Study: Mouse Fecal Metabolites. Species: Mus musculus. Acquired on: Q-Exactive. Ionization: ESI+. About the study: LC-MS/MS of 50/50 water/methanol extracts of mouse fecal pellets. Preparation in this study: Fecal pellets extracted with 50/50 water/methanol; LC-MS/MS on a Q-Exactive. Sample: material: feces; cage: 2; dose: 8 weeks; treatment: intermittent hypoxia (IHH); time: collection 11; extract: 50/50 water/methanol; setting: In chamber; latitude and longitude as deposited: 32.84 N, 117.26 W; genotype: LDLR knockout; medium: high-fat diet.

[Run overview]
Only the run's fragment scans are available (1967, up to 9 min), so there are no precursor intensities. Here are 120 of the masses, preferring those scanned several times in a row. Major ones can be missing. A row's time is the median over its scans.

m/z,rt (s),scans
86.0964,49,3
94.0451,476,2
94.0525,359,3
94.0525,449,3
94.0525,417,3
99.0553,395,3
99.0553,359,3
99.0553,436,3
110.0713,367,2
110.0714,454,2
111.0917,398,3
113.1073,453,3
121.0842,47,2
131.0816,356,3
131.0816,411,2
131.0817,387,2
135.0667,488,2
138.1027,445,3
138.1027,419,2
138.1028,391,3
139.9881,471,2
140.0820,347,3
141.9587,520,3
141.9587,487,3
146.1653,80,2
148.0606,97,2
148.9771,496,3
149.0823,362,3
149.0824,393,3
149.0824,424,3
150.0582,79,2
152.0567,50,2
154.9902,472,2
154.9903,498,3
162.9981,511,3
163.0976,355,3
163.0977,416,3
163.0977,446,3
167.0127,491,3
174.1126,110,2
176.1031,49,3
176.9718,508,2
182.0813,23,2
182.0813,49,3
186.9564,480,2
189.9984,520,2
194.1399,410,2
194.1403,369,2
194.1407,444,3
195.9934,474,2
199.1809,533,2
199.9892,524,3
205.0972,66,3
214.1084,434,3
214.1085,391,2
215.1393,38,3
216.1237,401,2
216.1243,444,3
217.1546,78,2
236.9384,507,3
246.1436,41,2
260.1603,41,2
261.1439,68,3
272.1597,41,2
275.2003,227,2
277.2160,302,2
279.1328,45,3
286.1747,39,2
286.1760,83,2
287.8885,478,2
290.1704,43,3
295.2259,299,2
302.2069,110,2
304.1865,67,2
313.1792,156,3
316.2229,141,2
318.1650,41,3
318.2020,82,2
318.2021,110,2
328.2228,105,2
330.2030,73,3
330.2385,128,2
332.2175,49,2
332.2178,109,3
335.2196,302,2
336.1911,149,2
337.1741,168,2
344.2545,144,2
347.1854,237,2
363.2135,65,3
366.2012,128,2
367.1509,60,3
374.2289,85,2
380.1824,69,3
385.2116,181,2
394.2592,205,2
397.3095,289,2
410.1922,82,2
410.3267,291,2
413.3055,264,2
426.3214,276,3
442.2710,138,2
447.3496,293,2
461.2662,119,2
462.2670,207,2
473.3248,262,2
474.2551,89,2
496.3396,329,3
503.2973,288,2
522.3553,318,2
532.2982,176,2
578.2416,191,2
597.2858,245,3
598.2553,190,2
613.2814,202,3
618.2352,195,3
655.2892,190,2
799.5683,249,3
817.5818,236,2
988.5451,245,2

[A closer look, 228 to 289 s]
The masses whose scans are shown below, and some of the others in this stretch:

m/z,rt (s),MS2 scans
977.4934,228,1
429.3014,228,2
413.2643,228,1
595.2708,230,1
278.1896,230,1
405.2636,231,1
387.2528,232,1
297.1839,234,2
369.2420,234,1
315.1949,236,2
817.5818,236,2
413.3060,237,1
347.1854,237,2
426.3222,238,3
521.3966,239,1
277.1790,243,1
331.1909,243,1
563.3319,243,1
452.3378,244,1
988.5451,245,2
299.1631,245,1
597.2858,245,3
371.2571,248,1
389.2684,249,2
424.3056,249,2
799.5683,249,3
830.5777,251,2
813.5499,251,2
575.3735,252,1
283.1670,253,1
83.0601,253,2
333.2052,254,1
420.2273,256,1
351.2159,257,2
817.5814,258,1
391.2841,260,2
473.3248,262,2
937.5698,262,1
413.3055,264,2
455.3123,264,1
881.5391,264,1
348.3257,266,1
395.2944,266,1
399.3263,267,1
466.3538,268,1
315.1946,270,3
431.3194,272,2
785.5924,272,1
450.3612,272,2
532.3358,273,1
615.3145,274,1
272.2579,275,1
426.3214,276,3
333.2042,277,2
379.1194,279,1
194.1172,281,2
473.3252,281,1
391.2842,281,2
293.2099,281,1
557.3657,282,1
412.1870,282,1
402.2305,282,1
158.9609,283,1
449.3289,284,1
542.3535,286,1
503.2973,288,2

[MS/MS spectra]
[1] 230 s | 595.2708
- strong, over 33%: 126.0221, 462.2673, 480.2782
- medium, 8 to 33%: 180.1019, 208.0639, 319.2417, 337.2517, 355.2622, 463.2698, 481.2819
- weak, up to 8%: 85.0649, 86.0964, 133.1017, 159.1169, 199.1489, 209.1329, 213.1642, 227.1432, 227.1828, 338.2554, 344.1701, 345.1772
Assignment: Composition C26H47N2O9S2+; not identified further. This ion alone may not settle the call. Estimated probability 0.95.
Peak assignments: m/z 85.0649 C5H9O+; m/z 86.0964 C5H12N+; m/z 126.0221 C2H8NO3S+; m/z 133.1017 C10H13+; m/z 159.1169 C12H15+; m/z 180.1019 C10H14NO2+; m/z 199.1489 C15H19+; m/z 208.0639 C7H14NO4S+; m/z 213.1642 C16H21+; m/z 227.1432 C16H19O+; m/z 227.1828 C14H27S+; m/z 355.2622 C24H35O2+; m/z 462.2673 C22H40NO9+ (loss of C4H7NS2)

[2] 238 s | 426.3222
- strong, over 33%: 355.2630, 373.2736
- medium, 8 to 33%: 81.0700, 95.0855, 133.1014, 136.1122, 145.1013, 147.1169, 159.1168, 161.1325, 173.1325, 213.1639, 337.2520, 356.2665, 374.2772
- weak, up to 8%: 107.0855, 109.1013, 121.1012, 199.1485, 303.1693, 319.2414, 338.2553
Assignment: [M+NH4]+ of C24H40O5: cholic acid, CC(CCC(=O)O)C1CCC2C3C(O)CC4CC(O)CCC4(C)C3CC(O)C12C, or an isomer much like it. Estimated probability 0.97. Likely class: Steroids and steroid derivatives.
Possible structures for C24H40O5 [M+NH4]+ (probability): cholic acid, CC(CCC(=O)O)C1CCC2C3C(O)CC4CC(O)CCC4(C)C3CC(O)C12C, p=0.44; Muricholic acid, CC(CCC(=O)O)C1CCC2C3C(O)C(O)C4CC(O)CCC4(C)C3CCC12C, p=0.10; CC(CCC(=O)O)C1C(O)CC2C3C(O)CC4CCCCC4(C)C3CC(O)C21C, p=0.07; CC(CCC(=O)O)C1CC(O)C2C3CCC4CC(O)CCC4(C)C3C(O)CC12C, p=0.05; 1,3,12-Trihydroxycholan-24-oic acid, CC(CCC(=O)O)C1CCC2C3CCC4CC(O)CC(O)C4(C)C3CC(O)C12C, p=0.04; other, p=0.30
Peak assignments: m/z 81.0700 C6H9+; m/z 95.0855 C7H11+; m/z 107.0855 C8H11+; m/z 109.1013 C8H13+; m/z 121.1012 C9H13+; m/z 133.1014 C10H13+; m/z 145.1013 C11H13+; m/z 147.1169 C11H15+; m/z 159.1168 C12H15+; m/z 161.1325 C12H17+; m/z 173.1325 C13H17+; m/z 199.1485 C15H19+; m/z 213.1639 C16H21+; m/z 337.2520 C24H33O+; m/z 355.2630 C24H35O2+; m/z 373.2736 C24H37O3+ (loss of 2 H2O + NH3)

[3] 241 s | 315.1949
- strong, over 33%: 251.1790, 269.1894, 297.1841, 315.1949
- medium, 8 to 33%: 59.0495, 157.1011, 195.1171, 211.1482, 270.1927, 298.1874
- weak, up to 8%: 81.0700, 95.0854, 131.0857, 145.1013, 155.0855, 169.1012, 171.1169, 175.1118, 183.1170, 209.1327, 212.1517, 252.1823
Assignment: Composition C20H27O3+; not identified further. Estimated probability 1.00.
Peak assignments: m/z 59.0495 C3H7O+; m/z 95.0854 C7H11+; m/z 131.0857 C10H11+ (loss of C10H16O3); m/z 145.1013 C11H13+ (loss of C9H14O3); m/z 155.0855 C12H11+ (loss of C8H16O3); m/z 157.1011 C12H13+ (loss of C8H14O3); m/z 169.1012 C13H13+ (loss of C7H14O3); m/z 171.1169 C13H15+ (loss of C7H12O3); m/z 175.1118 C12H15O+ (loss of C8H12O2); m/z 183.1170 C14H15+ (loss of C6H12O3); m/z 195.1171 C15H15+ (loss of C5H12O3); m/z 209.1327 C16H17+ (loss of C4H10O3); m/z 211.1482 C16H19+ (loss of C4H8O3); m/z 251.1790 C19H23+ (loss of CH2O2 + H2O); m/z 269.1894 C19H25O+ (loss of CH2O2); m/z 297.1841 C20H25O2+ (loss of H2O); m/z 315.1949 C20H27O3+ (precursor)

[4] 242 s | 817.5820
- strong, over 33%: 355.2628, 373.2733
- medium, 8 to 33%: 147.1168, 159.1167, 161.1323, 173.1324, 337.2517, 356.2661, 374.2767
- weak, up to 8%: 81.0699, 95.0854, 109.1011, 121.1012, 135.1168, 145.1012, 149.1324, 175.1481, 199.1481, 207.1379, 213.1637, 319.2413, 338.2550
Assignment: Appears at about the same time as scan 2, and together they fit one molecule, C24H40O5, as [M+NH4]+ there and [2M+H]+ here. The ion is then C48H81O10+.
Peak assignments: m/z 81.0699 C6H9+; m/z 95.0854 C7H11+; m/z 109.1011 C8H13+; m/z 121.1012 C9H13+; m/z 135.1168 C10H15+; m/z 145.1012 C11H13+; m/z 147.1168 C11H15+; m/z 149.1324 C11H17+; m/z 159.1167 C12H15+; m/z 161.1323 C12H17+; m/z 173.1324 C13H17+; m/z 175.1481 C13H19+; m/z 199.1481 C15H19+; m/z 207.1379 C13H19O2+; m/z 213.1637 C16H21+; m/z 319.2413 C24H31+; m/z 337.2517 C24H33O+; m/z 355.2628 C24H35O2+; m/z 373.2733 C24H37O3+

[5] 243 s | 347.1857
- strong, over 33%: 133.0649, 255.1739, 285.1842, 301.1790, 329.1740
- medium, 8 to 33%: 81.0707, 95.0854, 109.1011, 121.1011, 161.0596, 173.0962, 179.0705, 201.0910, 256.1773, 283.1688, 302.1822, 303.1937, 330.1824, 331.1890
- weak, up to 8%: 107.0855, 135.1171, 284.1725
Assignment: Composition C20H27O5+; not identified further. Estimated probability 1.00.
Peak assignments: m/z 81.0707 C6H9+; m/z 95.0854 C7H11+; m/z 107.0855 C8H11+; m/z 109.1011 C8H13+; m/z 121.1011 C9H13+; m/z 133.0649 C9H9O+; m/z 135.1171 C10H15+; m/z 161.0596 C10H9O2+ (loss of C10H18O3); m/z 173.0962 C12H13O+ (loss of C8H14O4); m/z 179.0705 C10H11O3+ (loss of C10H16O2); m/z 201.0910 C13H13O2+ (loss of C7H14O3); m/z 255.1739 C18H23O+ (loss of C2H4O4); m/z 283.1688 C19H23O2+ (loss of CH2O2 + H2O); m/z 285.1842 C19H25O2+ (loss of CH2O3); m/z 301.1790 C19H25O3+ (loss of CH2O2); m/z 303.1937 C19H27O3+ (loss of CO2); m/z 329.1740 C20H25O4+ (loss of H2O); m/z 330.1824 C20H26O4+•

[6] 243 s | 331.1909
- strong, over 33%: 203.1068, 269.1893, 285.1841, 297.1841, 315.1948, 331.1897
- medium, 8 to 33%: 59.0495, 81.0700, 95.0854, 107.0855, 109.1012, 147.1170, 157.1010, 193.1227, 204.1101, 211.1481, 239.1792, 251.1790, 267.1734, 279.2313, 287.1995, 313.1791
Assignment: Composition C20H27O4+; not identified further. Estimated probability 1.00. Likely class: Prenol lipids.
Peak assignments: m/z 59.0495 C3H7O+; m/z 81.0700 C6H9+; m/z 95.0854 C7H11+; m/z 107.0855 C8H11+; m/z 109.1012 C8H13+; m/z 147.1170 C11H15+ (loss of C9H12O4); m/z 157.1010 C12H13+ (loss of C8H14O4); m/z 193.1227 C12H17O2+ (loss of C8H10O2); m/z 203.1068 C13H15O2+ (loss of C7H12O2); m/z 211.1481 C16H19+ (loss of C4H8O4); m/z 239.1792 C18H23+ (loss of C2H4O4); m/z 251.1790 C19H23+ (loss of CH4O4); m/z 267.1734 C19H23O+ (loss of CH2O2 + H2O); m/z 269.1893 C19H25O+ (loss of CH2O3); m/z 285.1841 C19H25O2+ (loss of CH2O2); m/z 287.1995 C19H27O2+ (loss of CO2); m/z 313.1791 C20H25O3+ (loss of H2O); m/z 331.1897 C20H27O4+ (precursor)

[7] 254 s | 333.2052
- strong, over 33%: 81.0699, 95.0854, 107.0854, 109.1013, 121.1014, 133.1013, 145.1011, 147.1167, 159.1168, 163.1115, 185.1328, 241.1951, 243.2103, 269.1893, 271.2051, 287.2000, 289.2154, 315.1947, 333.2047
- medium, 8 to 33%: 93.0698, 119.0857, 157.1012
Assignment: Ion C20H29O4+, likely [M+H]+ of C20H28O4; structure open. Estimated probability 0.80.
Peak assignments: m/z 81.0699 C6H9+; m/z 93.0698 C7H9+; m/z 95.0854 C7H11+; m/z 107.0854 C8H11+; m/z 109.1013 C8H13+; m/z 119.0857 C9H11+; m/z 121.1014 C9H13+; m/z 133.1013 C10H13+; m/z 145.1011 C11H13+ (loss of C9H16O4); m/z 147.1167 C11H15+ (loss of C9H14O4); m/z 157.1012 C12H13+ (loss of C8H16O4); m/z 159.1168 C12H15+ (loss of C8H14O4); m/z 163.1115 C11H15O+ (loss of C9H14O3); m/z 185.1328 C14H17+ (loss of C6H12O4); m/z 241.1951 C18H25+ (loss of C2H4O4); m/z 243.2103 C18H27+ (loss of C2H2O4); m/z 269.1893 C19H25O+ (loss of CH2O2 + H2O); m/z 271.2051 C19H27O+ (loss of CH2O3); m/z 287.2000 C19H27O2+ (loss of CH2O2); m/z 289.2154 C19H29O2+ (loss of CO2); m/z 315.1947 C20H27O3+ (loss of H2O); m/z 333.2047 C20H29O4+ (precursor)

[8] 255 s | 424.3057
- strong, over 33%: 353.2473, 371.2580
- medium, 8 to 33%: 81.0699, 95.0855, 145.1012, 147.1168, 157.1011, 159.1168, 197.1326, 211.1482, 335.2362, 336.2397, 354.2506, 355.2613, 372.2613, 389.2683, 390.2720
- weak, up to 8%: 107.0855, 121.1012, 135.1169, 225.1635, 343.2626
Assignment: Likely 3-Dehydrocholic acid, CC(CCC(=O)O)C1CCC2C3C(O)CC4CC(=O)CCC4(C)C3CC(O)C12C or a close isomer (C24H38O5, [M+NH4]+). Estimated probability 0.85.
Possible structures for C24H38O5 [M+NH4]+ (probability): 3-Dehydrocholic acid, CC(CCC(=O)O)C1CCC2C3C(O)CC4CC(=O)CCC4(C)C3CC(O)C12C, p=0.38; other, p=0.62
Peak assignments: m/z 81.0699 C6H9+; m/z 95.0855 C7H11+; m/z 107.0855 C8H11+; m/z 121.1012 C9H13+; m/z 135.1169 C10H15+; m/z 145.1012 C11H13+; m/z 147.1168 C11H15+; m/z 157.1011 C12H13+; m/z 159.1168 C12H15+; m/z 197.1326 C15H17+; m/z 211.1482 C16H19+; m/z 225.1635 C17H21+; m/z 335.2362 C24H31O+; m/z 343.2626 C23H35O2+; m/z 353.2473 C24H33O2+; m/z 371.2580 C24H35O3+ (loss of 2 H2O + NH3); m/z 389.2683 C24H37O4+ (loss of H2O + NH3)

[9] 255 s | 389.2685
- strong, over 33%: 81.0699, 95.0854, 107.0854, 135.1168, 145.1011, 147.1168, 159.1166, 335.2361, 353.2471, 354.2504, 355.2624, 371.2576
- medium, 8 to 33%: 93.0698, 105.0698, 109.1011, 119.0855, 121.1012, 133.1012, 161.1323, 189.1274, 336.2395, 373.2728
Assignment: Comes out with scan 8, and together they fit one molecule, C24H38O5, as [M+NH4]+ there and [M+H-H2O]+ here. That would make the ion C24H37O4+.
Peak assignments: m/z 81.0699 C6H9+; m/z 93.0698 C7H9+; m/z 95.0854 C7H11+; m/z 105.0698 C8H9+; m/z 107.0854 C8H11+; m/z 109.1011 C8H13+; m/z 119.0855 C9H11+; m/z 121.1012 C9H13+; m/z 133.1012 C10H13+; m/z 135.1168 C10H15+; m/z 145.1011 C11H13+; m/z 147.1168 C11H15+; m/z 159.1166 C12H15+; m/z 161.1323 C12H17+; m/z 189.1274 C13H17O+; m/z 335.2361 C24H31O+ (loss of 3 H2O); m/z 353.2471 C24H33O2+ (loss of 2 H2O); m/z 371.2576 C24H35O3+ (loss of H2O)

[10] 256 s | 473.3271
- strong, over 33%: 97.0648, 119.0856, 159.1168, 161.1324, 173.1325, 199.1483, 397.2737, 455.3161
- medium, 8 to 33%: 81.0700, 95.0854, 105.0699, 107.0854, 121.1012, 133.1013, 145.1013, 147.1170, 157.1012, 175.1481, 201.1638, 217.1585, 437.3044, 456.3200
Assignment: Level 3: related to the [M+H-H2O]+ ion of Asiatic Acid, CC1CCC2(C(=O)O)CCC3(C)C(=CCC4C5(C)CC(O)C(O)C(C)(CO)C5CCC43C)C2C1C, with +O -CH2 (+1.9793 Da). That gives C29H45O5+. Treat the relationship as a lead only.
Peak assignments: m/z 81.0700 C6H9+; m/z 95.0854 C7H11+; m/z 97.0648 C6H9O+; m/z 105.0699 C8H9+; m/z 107.0854 C8H11+; m/z 119.0856 C9H11+; m/z 121.1012 C9H13+; m/z 133.1013 C10H13+; m/z 145.1013 C11H13+; m/z 147.1170 C11H15+; m/z 157.1012 C12H13+; m/z 159.1168 C12H15+; m/z 161.1324 C12H17+; m/z 173.1325 C13H17+; m/z 175.1481 C13H19+; m/z 199.1483 C15H19+; m/z 201.1638 C15H21+; m/z 217.1585 C15H21O+; m/z 437.3044 C29H41O3+ (loss of 2 H2O); m/z 455.3161 C29H43O4+ (loss of H2O)

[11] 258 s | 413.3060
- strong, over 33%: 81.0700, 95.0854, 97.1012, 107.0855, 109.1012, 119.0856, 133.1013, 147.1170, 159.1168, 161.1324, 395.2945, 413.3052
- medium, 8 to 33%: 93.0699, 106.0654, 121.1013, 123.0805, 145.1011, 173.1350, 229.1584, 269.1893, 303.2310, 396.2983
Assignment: Composition C27H41O3+; not identified further. Estimated probability 1.00.
Peak assignments: m/z 81.0700 C6H9+; m/z 93.0699 C7H9+; m/z 95.0854 C7H11+; m/z 97.1012 C7H13+; m/z 107.0855 C8H11+; m/z 109.1012 C8H13+; m/z 119.0856 C9H11+; m/z 121.1013 C9H13+; m/z 123.0805 C8H11O+; m/z 133.1013 C10H13+; m/z 145.1011 C11H13+; m/z 147.1170 C11H15+; m/z 159.1168 C12H15+; m/z 161.1324 C12H17+; m/z 229.1584 C16H21O+ (loss of C11H20O2); m/z 269.1893 C19H25O+ (loss of C8H16O2); m/z 303.2310 C20H31O2+ (loss of C7H10O); m/z 395.2945 C27H39O2+ (loss of H2O); m/z 413.3052 C27H41O3+ (precursor)

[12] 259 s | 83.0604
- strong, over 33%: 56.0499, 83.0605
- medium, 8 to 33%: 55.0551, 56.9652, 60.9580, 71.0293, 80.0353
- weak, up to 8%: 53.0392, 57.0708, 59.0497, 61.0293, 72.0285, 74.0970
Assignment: Ion C4H7N2+, likely [M+H]+ of C4H6N2; structure open. Estimated probability 0.95.
Possible structures for C4H6N2 [M+H]+ (probability): Fomepizole, Cc1cn[nH]c1, p=0.48; 4-methylimidazole, Cc1cnc[nH]1, p=0.06; other, p=0.46
Peak assignments: m/z 56.0499 C3H6N+ (loss of HCN); m/z 83.0605 C4H7N2+ (precursor)

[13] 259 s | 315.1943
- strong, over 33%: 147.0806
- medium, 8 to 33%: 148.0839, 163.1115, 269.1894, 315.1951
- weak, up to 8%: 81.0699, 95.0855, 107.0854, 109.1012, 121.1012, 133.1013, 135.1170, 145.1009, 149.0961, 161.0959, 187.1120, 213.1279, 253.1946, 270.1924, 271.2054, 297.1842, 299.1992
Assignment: Composition C20H27O3+; not identified further. Estimated probability 1.00.
Peak assignments: m/z 109.1012 C8H13+; m/z 147.0806 C10H11O+ (loss of C10H16O2); m/z 163.1115 C11H15O+ (loss of C9H12O2); m/z 187.1120 C13H15O+ (loss of C7H12O2); m/z 269.1894 C19H25O+ (loss of CH2O2); m/z 315.1951 C20H27O3+ (precursor)

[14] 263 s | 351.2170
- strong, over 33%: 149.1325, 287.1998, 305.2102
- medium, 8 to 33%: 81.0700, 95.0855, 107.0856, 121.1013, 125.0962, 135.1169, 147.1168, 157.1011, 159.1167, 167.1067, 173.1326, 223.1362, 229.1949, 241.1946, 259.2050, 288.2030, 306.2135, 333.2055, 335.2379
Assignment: Ion C20H31O5+, likely [M+H]+ of C20H30O5; structure open. Estimated probability 0.95.
Peak assignments: m/z 81.0700 C6H9+; m/z 95.0855 C7H11+; m/z 107.0856 C8H11+; m/z 121.1013 C9H13+; m/z 125.0962 C8H13O+; m/z 135.1169 C10H15+; m/z 147.1168 C11H15+; m/z 149.1325 C11H17+; m/z 157.1011 C12H13+ (loss of C8H18O5); m/z 159.1167 C12H15+ (loss of C8H16O5); m/z 167.1067 C10H15O2+ (loss of C10H16O3); m/z 173.1326 C13H17+ (loss of C7H14O5); m/z 229.1949 C17H25+ (loss of C3H6O5); m/z 241.1946 C18H25+ (loss of C2H6O5); m/z 259.2050 C18H27O+ (loss of C2H4O4); m/z 287.1998 C19H27O2+ (loss of CH2O2 + H2O); m/z 305.2102 C19H29O3+ (loss of CH2O2); m/z 333.2055 C20H29O4+ (loss of H2O)

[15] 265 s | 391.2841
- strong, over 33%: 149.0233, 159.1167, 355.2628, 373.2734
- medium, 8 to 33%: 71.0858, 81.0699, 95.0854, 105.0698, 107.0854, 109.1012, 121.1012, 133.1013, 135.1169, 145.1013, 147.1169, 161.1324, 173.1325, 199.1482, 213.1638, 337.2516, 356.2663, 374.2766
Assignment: Composition C24H39O4+; not identified further. Estimated probability 1.00.
Peak assignments: m/z 71.0858 C5H11+; m/z 81.0699 C6H9+; m/z 95.0854 C7H11+; m/z 105.0698 C8H9+; m/z 107.0854 C8H11+; m/z 109.1012 C8H13+; m/z 121.1012 C9H13+; m/z 133.1013 C10H13+; m/z 135.1169 C10H15+; m/z 145.1013 C11H13+; m/z 147.1169 C11H15+; m/z 149.0233 C8H5O3+; m/z 159.1167 C12H15+; m/z 161.1324 C12H17+; m/z 173.1325 C13H17+; m/z 199.1482 C15H19+ (loss of C9H20O4); m/z 213.1638 C16H21+ (loss of C8H18O4); m/z 337.2516 C24H33O+ (loss of 3 H2O); m/z 355.2628 C24H35O2+ (loss of 2 H2O); m/z 373.2734 C24H37O3+ (loss of H2O)

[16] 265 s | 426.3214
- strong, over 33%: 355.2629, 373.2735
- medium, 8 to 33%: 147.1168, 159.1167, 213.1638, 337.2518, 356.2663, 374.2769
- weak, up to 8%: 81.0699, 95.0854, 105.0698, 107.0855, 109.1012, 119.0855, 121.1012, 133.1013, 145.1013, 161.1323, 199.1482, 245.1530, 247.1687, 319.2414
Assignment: [M+NH4]+, C24H40O5, CC(CCC(=O)O)C1CCC2C3C(O)CC4CC(O)CCC4(C)C3CC(O)C12C, cholic acid [level 2].
Peak assignments: m/z 81.0699 C6H9+; m/z 95.0854 C7H11+; m/z 105.0698 C8H9+; m/z 107.0855 C8H11+; m/z 119.0855 C9H11+; m/z 121.1012 C9H13+; m/z 133.1013 C10H13+; m/z 145.1013 C11H13+; m/z 147.1168 C11H15+; m/z 159.1167 C12H15+; m/z 161.1323 C12H17+; m/z 199.1482 C15H19+; m/z 213.1638 C16H21+; m/z 337.2518 C24H33O+; m/z 355.2629 C24H35O2+; m/z 373.2735 C24H37O3+ (loss of 2 H2O + NH3)

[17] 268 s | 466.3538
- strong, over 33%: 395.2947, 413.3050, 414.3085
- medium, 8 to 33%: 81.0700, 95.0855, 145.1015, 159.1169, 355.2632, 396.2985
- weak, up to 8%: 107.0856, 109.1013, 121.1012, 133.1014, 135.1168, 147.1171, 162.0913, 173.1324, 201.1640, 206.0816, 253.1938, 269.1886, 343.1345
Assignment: Ion C27H48NO5+, likely [M+NH4]+ of C27H44O5; structure open. Estimated probability 0.93. Likely class: Steroids and steroid derivatives.
Possible structures for C27H44O5 [M+NH4]+ (probability): CC(CCC(O)C(C)C(=O)O)C1CCC2C3C(O)C=C4CC(O)CCC4(C)C3CCC12C, p=0.12; 7beta,12alpha-Dihydroxy-3-oxo-5beta-cholestan-26-oic acid, CC(CCCC(C)C1CCC2C3C(O)CC4CC(=O)CCC4(C)C3CC(O)C12C)C(=O)O, p=0.07; C=CCC1C(O)C2C(CC(O)C3(C)C(C(C)CCC(=O)O)CCC23)C2(C)CCC(O)CC12, p=0.04; other, p=0.77
Peak assignments: m/z 81.0700 C6H9+; m/z 95.0855 C7H11+; m/z 107.0856 C8H11+; m/z 109.1013 C8H13+; m/z 121.1012 C9H13+; m/z 133.1014 C10H13+; m/z 135.1168 C10H15+; m/z 145.1015 C11H13+; m/z 147.1171 C11H15+; m/z 159.1169 C12H15+; m/z 162.0913 C10H12NO+; m/z 173.1324 C13H17+; m/z 201.1640 C15H21+; m/z 206.0816 C11H12NO3+; m/z 253.1938 C19H25+; m/z 355.2632 C24H35O2+; m/z 395.2947 C27H39O2+; m/z 413.3050 C27H41O3+ (loss of 2 H2O + NH3)

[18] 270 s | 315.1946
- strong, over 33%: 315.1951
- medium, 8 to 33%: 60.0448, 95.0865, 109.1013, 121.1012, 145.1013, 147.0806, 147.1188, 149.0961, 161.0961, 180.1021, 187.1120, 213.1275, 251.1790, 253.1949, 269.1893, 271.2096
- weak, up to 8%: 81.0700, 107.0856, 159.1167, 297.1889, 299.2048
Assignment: Composition C20H27O3+; not identified further. Estimated probability 0.99.
Peak assignments: m/z 81.0700 C6H9+; m/z 95.0865 C7H11+; m/z 107.0856 C8H11+; m/z 109.1013 C8H13+; m/z 121.1012 C9H13+ (loss of C11H14O3); m/z 145.1013 C11H13+ (loss of C9H14O3); m/z 147.0806 C10H11O+ (loss of C10H16O2); m/z 149.0961 C10H13O+ (loss of C10H14O2); m/z 159.1167 C12H15+ (loss of C8H12O3); m/z 161.0961 C11H13O+ (loss of C9H14O2); m/z 187.1120 C13H15O+ (loss of C7H12O2); m/z 213.1275 C15H17O+ (loss of C5H10O2); m/z 251.1790 C19H23+ (loss of CH2O2 + H2O); m/z 253.1949 C19H25+ (loss of CH2O3); m/z 269.1893 C19H25O+ (loss of CH2O2); m/z 315.1951 C20H27O3+ (precursor)

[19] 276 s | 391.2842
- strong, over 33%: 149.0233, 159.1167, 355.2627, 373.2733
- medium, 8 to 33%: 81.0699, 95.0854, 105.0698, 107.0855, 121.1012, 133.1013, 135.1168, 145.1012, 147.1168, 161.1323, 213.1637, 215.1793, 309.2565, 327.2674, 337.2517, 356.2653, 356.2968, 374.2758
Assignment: Composition C24H39O4+; not identified further. Estimated probability 1.00.
Peak assignments: m/z 81.0699 C6H9+; m/z 95.0854 C7H11+; m/z 105.0698 C8H9+; m/z 107.0855 C8H11+; m/z 121.1012 C9H13+; m/z 133.1013 C10H13+; m/z 135.1168 C10H15+; m/z 145.1012 C11H13+; m/z 147.1168 C11H15+; m/z 149.0233 C8H5O3+; m/z 159.1167 C12H15+; m/z 161.1323 C12H17+; m/z 213.1637 C16H21+ (loss of C8H18O4); m/z 215.1793 C16H23+ (loss of C8H16O4); m/z 309.2565 C23H33+; m/z 327.2674 C23H35O+ (loss of CH2O2 + H2O); m/z 337.2517 C24H33O+ (loss of 3 H2O); m/z 355.2627 C24H35O2+ (loss of 2 H2O); m/z 373.2733 C24H37O3+ (loss of H2O)

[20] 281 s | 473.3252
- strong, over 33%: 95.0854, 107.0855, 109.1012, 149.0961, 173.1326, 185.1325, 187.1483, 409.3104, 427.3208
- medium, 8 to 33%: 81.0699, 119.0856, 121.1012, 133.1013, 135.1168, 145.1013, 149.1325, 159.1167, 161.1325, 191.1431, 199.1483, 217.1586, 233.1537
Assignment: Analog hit: Platanic acid | CC(=O)C1CCC2(C(=O)O)CCC3(C)C(CCC4C5(C)CCC(O)C(C)(C)C5CCC43C)C12 | [M+H]+ | delta +13.9793 | +O -H2. So [M+H]+ of C29H44O5. The formula is firmer than the structure.
Peak assignments: m/z 81.0699 C6H9+; m/z 95.0854 C7H11+; m/z 107.0855 C8H11+; m/z 109.1012 C8H13+; m/z 119.0856 C9H11+; m/z 121.1012 C9H13+; m/z 133.1013 C10H13+; m/z 135.1168 C10H15+; m/z 145.1013 C11H13+; m/z 149.0961 C10H13O+; m/z 149.1325 C11H17+; m/z 159.1167 C12H15+; m/z 161.1325 C12H17+; m/z 173.1326 C13H17+; m/z 185.1325 C14H17+; m/z 187.1483 C14H19+; m/z 191.1431 C13H19O+; m/z 217.1586 C15H21O+; m/z 233.1537 C15H21O2+; m/z 409.3104 C28H41O2+ (loss of CH2O2 + H2O); m/z 427.3208 C28H43O3+ (loss of CH2O2)

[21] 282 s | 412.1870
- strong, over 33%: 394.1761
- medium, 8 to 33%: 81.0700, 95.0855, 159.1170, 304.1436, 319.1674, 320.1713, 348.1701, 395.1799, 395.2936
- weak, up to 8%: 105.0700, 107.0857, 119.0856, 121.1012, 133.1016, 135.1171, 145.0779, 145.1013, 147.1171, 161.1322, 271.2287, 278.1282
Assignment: Ion formula probably C22H26N3O5+. A better scan would help confirm this. Estimated probability 0.76.
Peak assignments: m/z 81.0700 C6H9+; m/z 95.0855 C7H11+; m/z 105.0700 C8H9+; m/z 107.0857 C8H11+; m/z 119.0856 C9H11+; m/z 121.1012 C9H13+; m/z 133.1016 C10H13+; m/z 135.1171 C10H15+; m/z 145.1013 C11H13+; m/z 147.1171 C11H15+; m/z 159.1170 C12H15+; m/z 161.1322 C12H17+; m/z 278.1282 C17H16N3O+ (loss of C5H10O4); m/z 304.1436 C19H18N3O+ (loss of C3H8O4); m/z 319.1674 C20H21N3O+•; m/z 348.1701 C21H22N3O2+ (loss of CH2O2 + H2O); m/z 394.1761 C22H24N3O4+ (loss of H2O)

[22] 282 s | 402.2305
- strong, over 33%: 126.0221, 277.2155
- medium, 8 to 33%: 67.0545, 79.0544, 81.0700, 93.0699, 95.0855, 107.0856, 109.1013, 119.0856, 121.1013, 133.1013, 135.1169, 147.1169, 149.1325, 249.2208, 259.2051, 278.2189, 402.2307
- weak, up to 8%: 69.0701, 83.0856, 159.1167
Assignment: Tentatively the lipid FA 18:3;O amide of taurine (C20H35NO5S, [M+H]+). Estimated probability 0.62.
Peak assignments: m/z 67.0545 C5H7+; m/z 69.0701 C5H9+; m/z 79.0544 C6H7+; m/z 81.0700 C6H9+; m/z 83.0856 C6H11+; m/z 93.0699 C7H9+; m/z 95.0855 C7H11+; m/z 107.0856 C8H11+; m/z 109.1013 C8H13+; m/z 119.0856 C9H11+; m/z 121.1013 C9H13+; m/z 126.0221 C2H8NO3S+; m/z 133.1013 C10H13+; m/z 135.1169 C10H15+; m/z 147.1169 C11H15+; m/z 149.1325 C11H17+; m/z 159.1167 C12H15+; m/z 249.2208 C17H29O+ (loss of C3H7NO4S); m/z 259.2051 C18H27O+; m/z 277.2155 C18H29O2+ (loss of C2H7NO3S); m/z 402.2307 C20H36NO5S+ (precursor)

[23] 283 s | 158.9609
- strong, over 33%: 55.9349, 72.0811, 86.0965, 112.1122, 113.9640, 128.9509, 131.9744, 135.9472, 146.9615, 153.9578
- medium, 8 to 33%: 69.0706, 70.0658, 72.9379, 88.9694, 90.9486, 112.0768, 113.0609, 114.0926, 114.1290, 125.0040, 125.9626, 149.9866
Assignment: Likely iron adduct ion: FeC3H5NO3+. Estimated probability 0.97.

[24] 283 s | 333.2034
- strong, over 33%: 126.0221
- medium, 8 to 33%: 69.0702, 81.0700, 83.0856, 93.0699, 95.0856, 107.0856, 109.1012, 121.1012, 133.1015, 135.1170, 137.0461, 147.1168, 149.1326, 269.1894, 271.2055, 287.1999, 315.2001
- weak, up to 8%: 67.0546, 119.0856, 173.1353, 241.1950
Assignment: Ion C20H29O4+, likely [M+H]+ of C20H28O4; structure open. Estimated probability 0.71.
Peak assignments: m/z 67.0546 C5H7+; m/z 69.0702 C5H9+; m/z 81.0700 C6H9+; m/z 83.0856 C6H11+; m/z 93.0699 C7H9+; m/z 95.0856 C7H11+; m/z 107.0856 C8H11+; m/z 109.1012 C8H13+; m/z 119.0856 C9H11+; m/z 121.1012 C9H13+; m/z 133.1015 C10H13+; m/z 135.1170 C10H15+ (loss of C10H14O4); m/z 147.1168 C11H15+ (loss of C9H14O4); m/z 149.1326 C11H17+ (loss of C9H12O4); m/z 241.1950 C18H25+ (loss of C2H4O4); m/z 269.1894 C19H25O+ (loss of CH2O2 + H2O); m/z 271.2055 C19H27O+ (loss of CH2O3); m/z 287.1999 C19H27O2+ (loss of CH2O2)

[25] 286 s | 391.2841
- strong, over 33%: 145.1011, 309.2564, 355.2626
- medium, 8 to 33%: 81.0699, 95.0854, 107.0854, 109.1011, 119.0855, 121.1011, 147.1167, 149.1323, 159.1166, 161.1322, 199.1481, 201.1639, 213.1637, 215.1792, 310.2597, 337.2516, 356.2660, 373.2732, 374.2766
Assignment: [M+H]+, C24H38O4, OC(=O)CCC(C)C1CCC2C3CCC4CC(O)CCC4(C)C3CC(=O)C12C, 12-Ketolithocholic acid [level 2].
Peak assignments: m/z 81.0699 C6H9+; m/z 95.0854 C7H11+; m/z 107.0854 C8H11+; m/z 109.1011 C8H13+; m/z 119.0855 C9H11+; m/z 121.1011 C9H13+; m/z 145.1011 C11H13+; m/z 147.1167 C11H15+; m/z 149.1323 C11H17+; m/z 159.1166 C12H15+; m/z 161.1322 C12H17+; m/z 199.1481 C15H19+ (loss of C9H20O4); m/z 201.1639 C15H21+ (loss of C9H18O4); m/z 213.1637 C16H21+ (loss of C8H18O4); m/z 215.1792 C16H23+ (loss of C8H16O4); m/z 309.2564 C23H33+; m/z 337.2516 C24H33O+ (loss of 3 H2O); m/z 355.2626 C24H35O2+ (loss of 2 H2O); m/z 373.2732 C24H37O3+ (loss of H2O)

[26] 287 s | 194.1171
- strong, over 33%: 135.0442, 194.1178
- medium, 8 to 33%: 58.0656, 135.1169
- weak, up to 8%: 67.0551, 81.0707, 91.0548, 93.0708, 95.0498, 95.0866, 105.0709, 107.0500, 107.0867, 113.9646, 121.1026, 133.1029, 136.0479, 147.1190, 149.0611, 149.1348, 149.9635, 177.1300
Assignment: Composition C11H16NO2+; not identified further. Estimated probability 1.00.
Peak assignments: m/z 58.0656 C3H8N+ (loss of C8H8O2); m/z 81.0707 C6H9+ (loss of C5H7NO2); m/z 93.0708 C7H9+ (loss of C4H7NO2); m/z 135.0442 C8H7O2+ (loss of C3H9N); m/z 135.1169 C10H15+ (loss of CHNO2); m/z 194.1178 C11H16NO2+ (precursor)

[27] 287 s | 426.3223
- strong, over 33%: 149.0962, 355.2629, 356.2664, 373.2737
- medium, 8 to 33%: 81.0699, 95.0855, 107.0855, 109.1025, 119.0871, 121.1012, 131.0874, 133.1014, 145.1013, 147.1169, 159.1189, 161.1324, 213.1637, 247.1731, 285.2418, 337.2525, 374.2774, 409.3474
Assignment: Level 3: C24H40O5 | [M+NH4]+ | cholic acid or isomer | CC(CCC(=O)O)C1CCC2C3C(O)CC4CC(O)CCC4(C)C3CC(O)C12C.
Peak assignments: m/z 81.0699 C6H9+; m/z 95.0855 C7H11+; m/z 107.0855 C8H11+; m/z 121.1012 C9H13+; m/z 133.1014 C10H13+; m/z 145.1013 C11H13+; m/z 147.1169 C11H15+; m/z 161.1324 C12H17+; m/z 213.1637 C16H21+; m/z 337.2525 C24H33O+; m/z 355.2629 C24H35O2+; m/z 373.2737 C24H37O3+ (loss of 2 H2O + NH3)

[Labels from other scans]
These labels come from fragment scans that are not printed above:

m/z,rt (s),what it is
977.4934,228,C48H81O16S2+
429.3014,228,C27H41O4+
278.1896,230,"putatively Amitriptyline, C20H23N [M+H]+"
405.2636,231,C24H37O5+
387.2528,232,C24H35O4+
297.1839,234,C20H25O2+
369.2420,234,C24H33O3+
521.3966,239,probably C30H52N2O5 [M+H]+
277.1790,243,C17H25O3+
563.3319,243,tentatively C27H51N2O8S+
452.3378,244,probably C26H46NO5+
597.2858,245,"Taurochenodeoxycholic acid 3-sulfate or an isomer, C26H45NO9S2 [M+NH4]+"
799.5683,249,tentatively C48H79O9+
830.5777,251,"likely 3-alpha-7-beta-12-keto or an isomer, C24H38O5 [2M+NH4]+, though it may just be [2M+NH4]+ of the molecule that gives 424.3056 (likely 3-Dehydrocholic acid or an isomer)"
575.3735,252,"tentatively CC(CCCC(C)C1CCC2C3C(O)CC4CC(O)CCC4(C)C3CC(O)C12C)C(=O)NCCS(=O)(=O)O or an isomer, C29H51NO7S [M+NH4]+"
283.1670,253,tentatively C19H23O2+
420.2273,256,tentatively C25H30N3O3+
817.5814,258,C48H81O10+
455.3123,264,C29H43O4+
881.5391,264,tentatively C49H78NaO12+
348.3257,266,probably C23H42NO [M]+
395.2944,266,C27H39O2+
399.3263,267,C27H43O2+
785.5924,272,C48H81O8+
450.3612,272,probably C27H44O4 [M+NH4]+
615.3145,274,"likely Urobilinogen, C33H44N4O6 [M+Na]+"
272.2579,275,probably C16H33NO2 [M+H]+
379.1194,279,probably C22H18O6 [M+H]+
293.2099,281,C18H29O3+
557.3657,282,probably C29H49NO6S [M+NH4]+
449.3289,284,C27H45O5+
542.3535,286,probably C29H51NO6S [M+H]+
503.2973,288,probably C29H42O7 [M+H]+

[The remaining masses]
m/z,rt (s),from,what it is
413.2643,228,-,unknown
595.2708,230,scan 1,probably C26H47N2O9S2+
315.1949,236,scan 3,C20H27O3+
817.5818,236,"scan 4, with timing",probably [2M+H]+ of the molecule that gives 426.3222 (cholic acid or an isomer)
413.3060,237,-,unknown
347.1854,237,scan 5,C20H27O5+
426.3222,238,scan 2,"cholic acid or an isomer, C24H40O5 [M+NH4]+"
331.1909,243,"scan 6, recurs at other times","C20H27O4+ (perhaps background, or a peak's tail)"
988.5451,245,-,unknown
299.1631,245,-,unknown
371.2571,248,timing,probably [M+H-2H2O]+ of the molecule that gives 424.3056 (likely 3-Dehydrocholic acid or an isomer)
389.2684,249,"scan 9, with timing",probably [M+H-H2O]+ of the molecule that gives 424.3056 (likely 3-Dehydrocholic acid or an isomer)
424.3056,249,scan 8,"likely 3-Dehydrocholic acid or an isomer, C24H38O5 [M+NH4]+"
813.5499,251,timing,probably [2M+H]+ of the molecule that gives 424.3056 (likely 3-Dehydrocholic acid or an isomer)
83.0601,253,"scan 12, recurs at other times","probably C4H6N2 [M+H]+ (perhaps background, or a peak's tail)"
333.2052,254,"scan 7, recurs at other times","probably C20H28O4 [M+H]+ (perhaps background, or a peak's tail)"
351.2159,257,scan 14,probably C20H30O5 [M+H]+
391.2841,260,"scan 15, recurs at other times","C24H39O4+ (perhaps background, or a peak's tail)"
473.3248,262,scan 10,C29H45O5+
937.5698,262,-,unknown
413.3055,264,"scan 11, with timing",probably [M+H-2H2O]+ of the molecule that gives 466.3538 (C27H44O5)
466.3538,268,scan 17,probably C27H44O5 [M+NH4]+
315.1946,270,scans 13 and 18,C20H27O3+
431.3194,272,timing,probably [M+H-H2O]+ of the molecule that gives 466.3538 (C27H44O5)
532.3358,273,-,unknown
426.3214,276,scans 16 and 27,"putatively cholic acid, C24H40O5 [M+NH4]+"
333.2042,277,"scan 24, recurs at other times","probably C20H28O4 [M+H]+ (perhaps background, or a peak's tail)"
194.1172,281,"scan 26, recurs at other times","C11H16NO2+ (perhaps background, or a peak's tail)"
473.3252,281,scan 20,probably C29H44O5 [M+H]+
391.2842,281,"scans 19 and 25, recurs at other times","putatively 12-Ketolithocholic acid, C24H38O4 [M+H]+ (perhaps background, or a peak's tail)"
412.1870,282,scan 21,tentatively C22H26N3O5+
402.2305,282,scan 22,"tentatively FA 18:3;O amide of taurine, C20H35NO5S [M+H]+"
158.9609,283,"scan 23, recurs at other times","probably an iron adduct ion (perhaps background, or a peak's tail)"

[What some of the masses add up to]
- At 238 s, 2 masses probably come from one molecule, cholic acid or an isomer (C24H40O5): 426.3222 [M+NH4]+ and 817.5818 [2M+H]+.
- At 249 s, 4 masses probably come from one molecule, likely 3-Dehydrocholic acid or an isomer (C24H38O5): 424.3056 [M+NH4]+, 389.2684 [M+H-H2O]+, 371.2571 [M+H-2H2O]+ and 813.5499 [2M+H]+.
- At 268 s, 3 masses probably come from one molecule, C27H44O5: 466.3538 [M+NH4]+, 431.3194 [M+H-H2O]+ and 413.3055 [M+H-2H2O]+.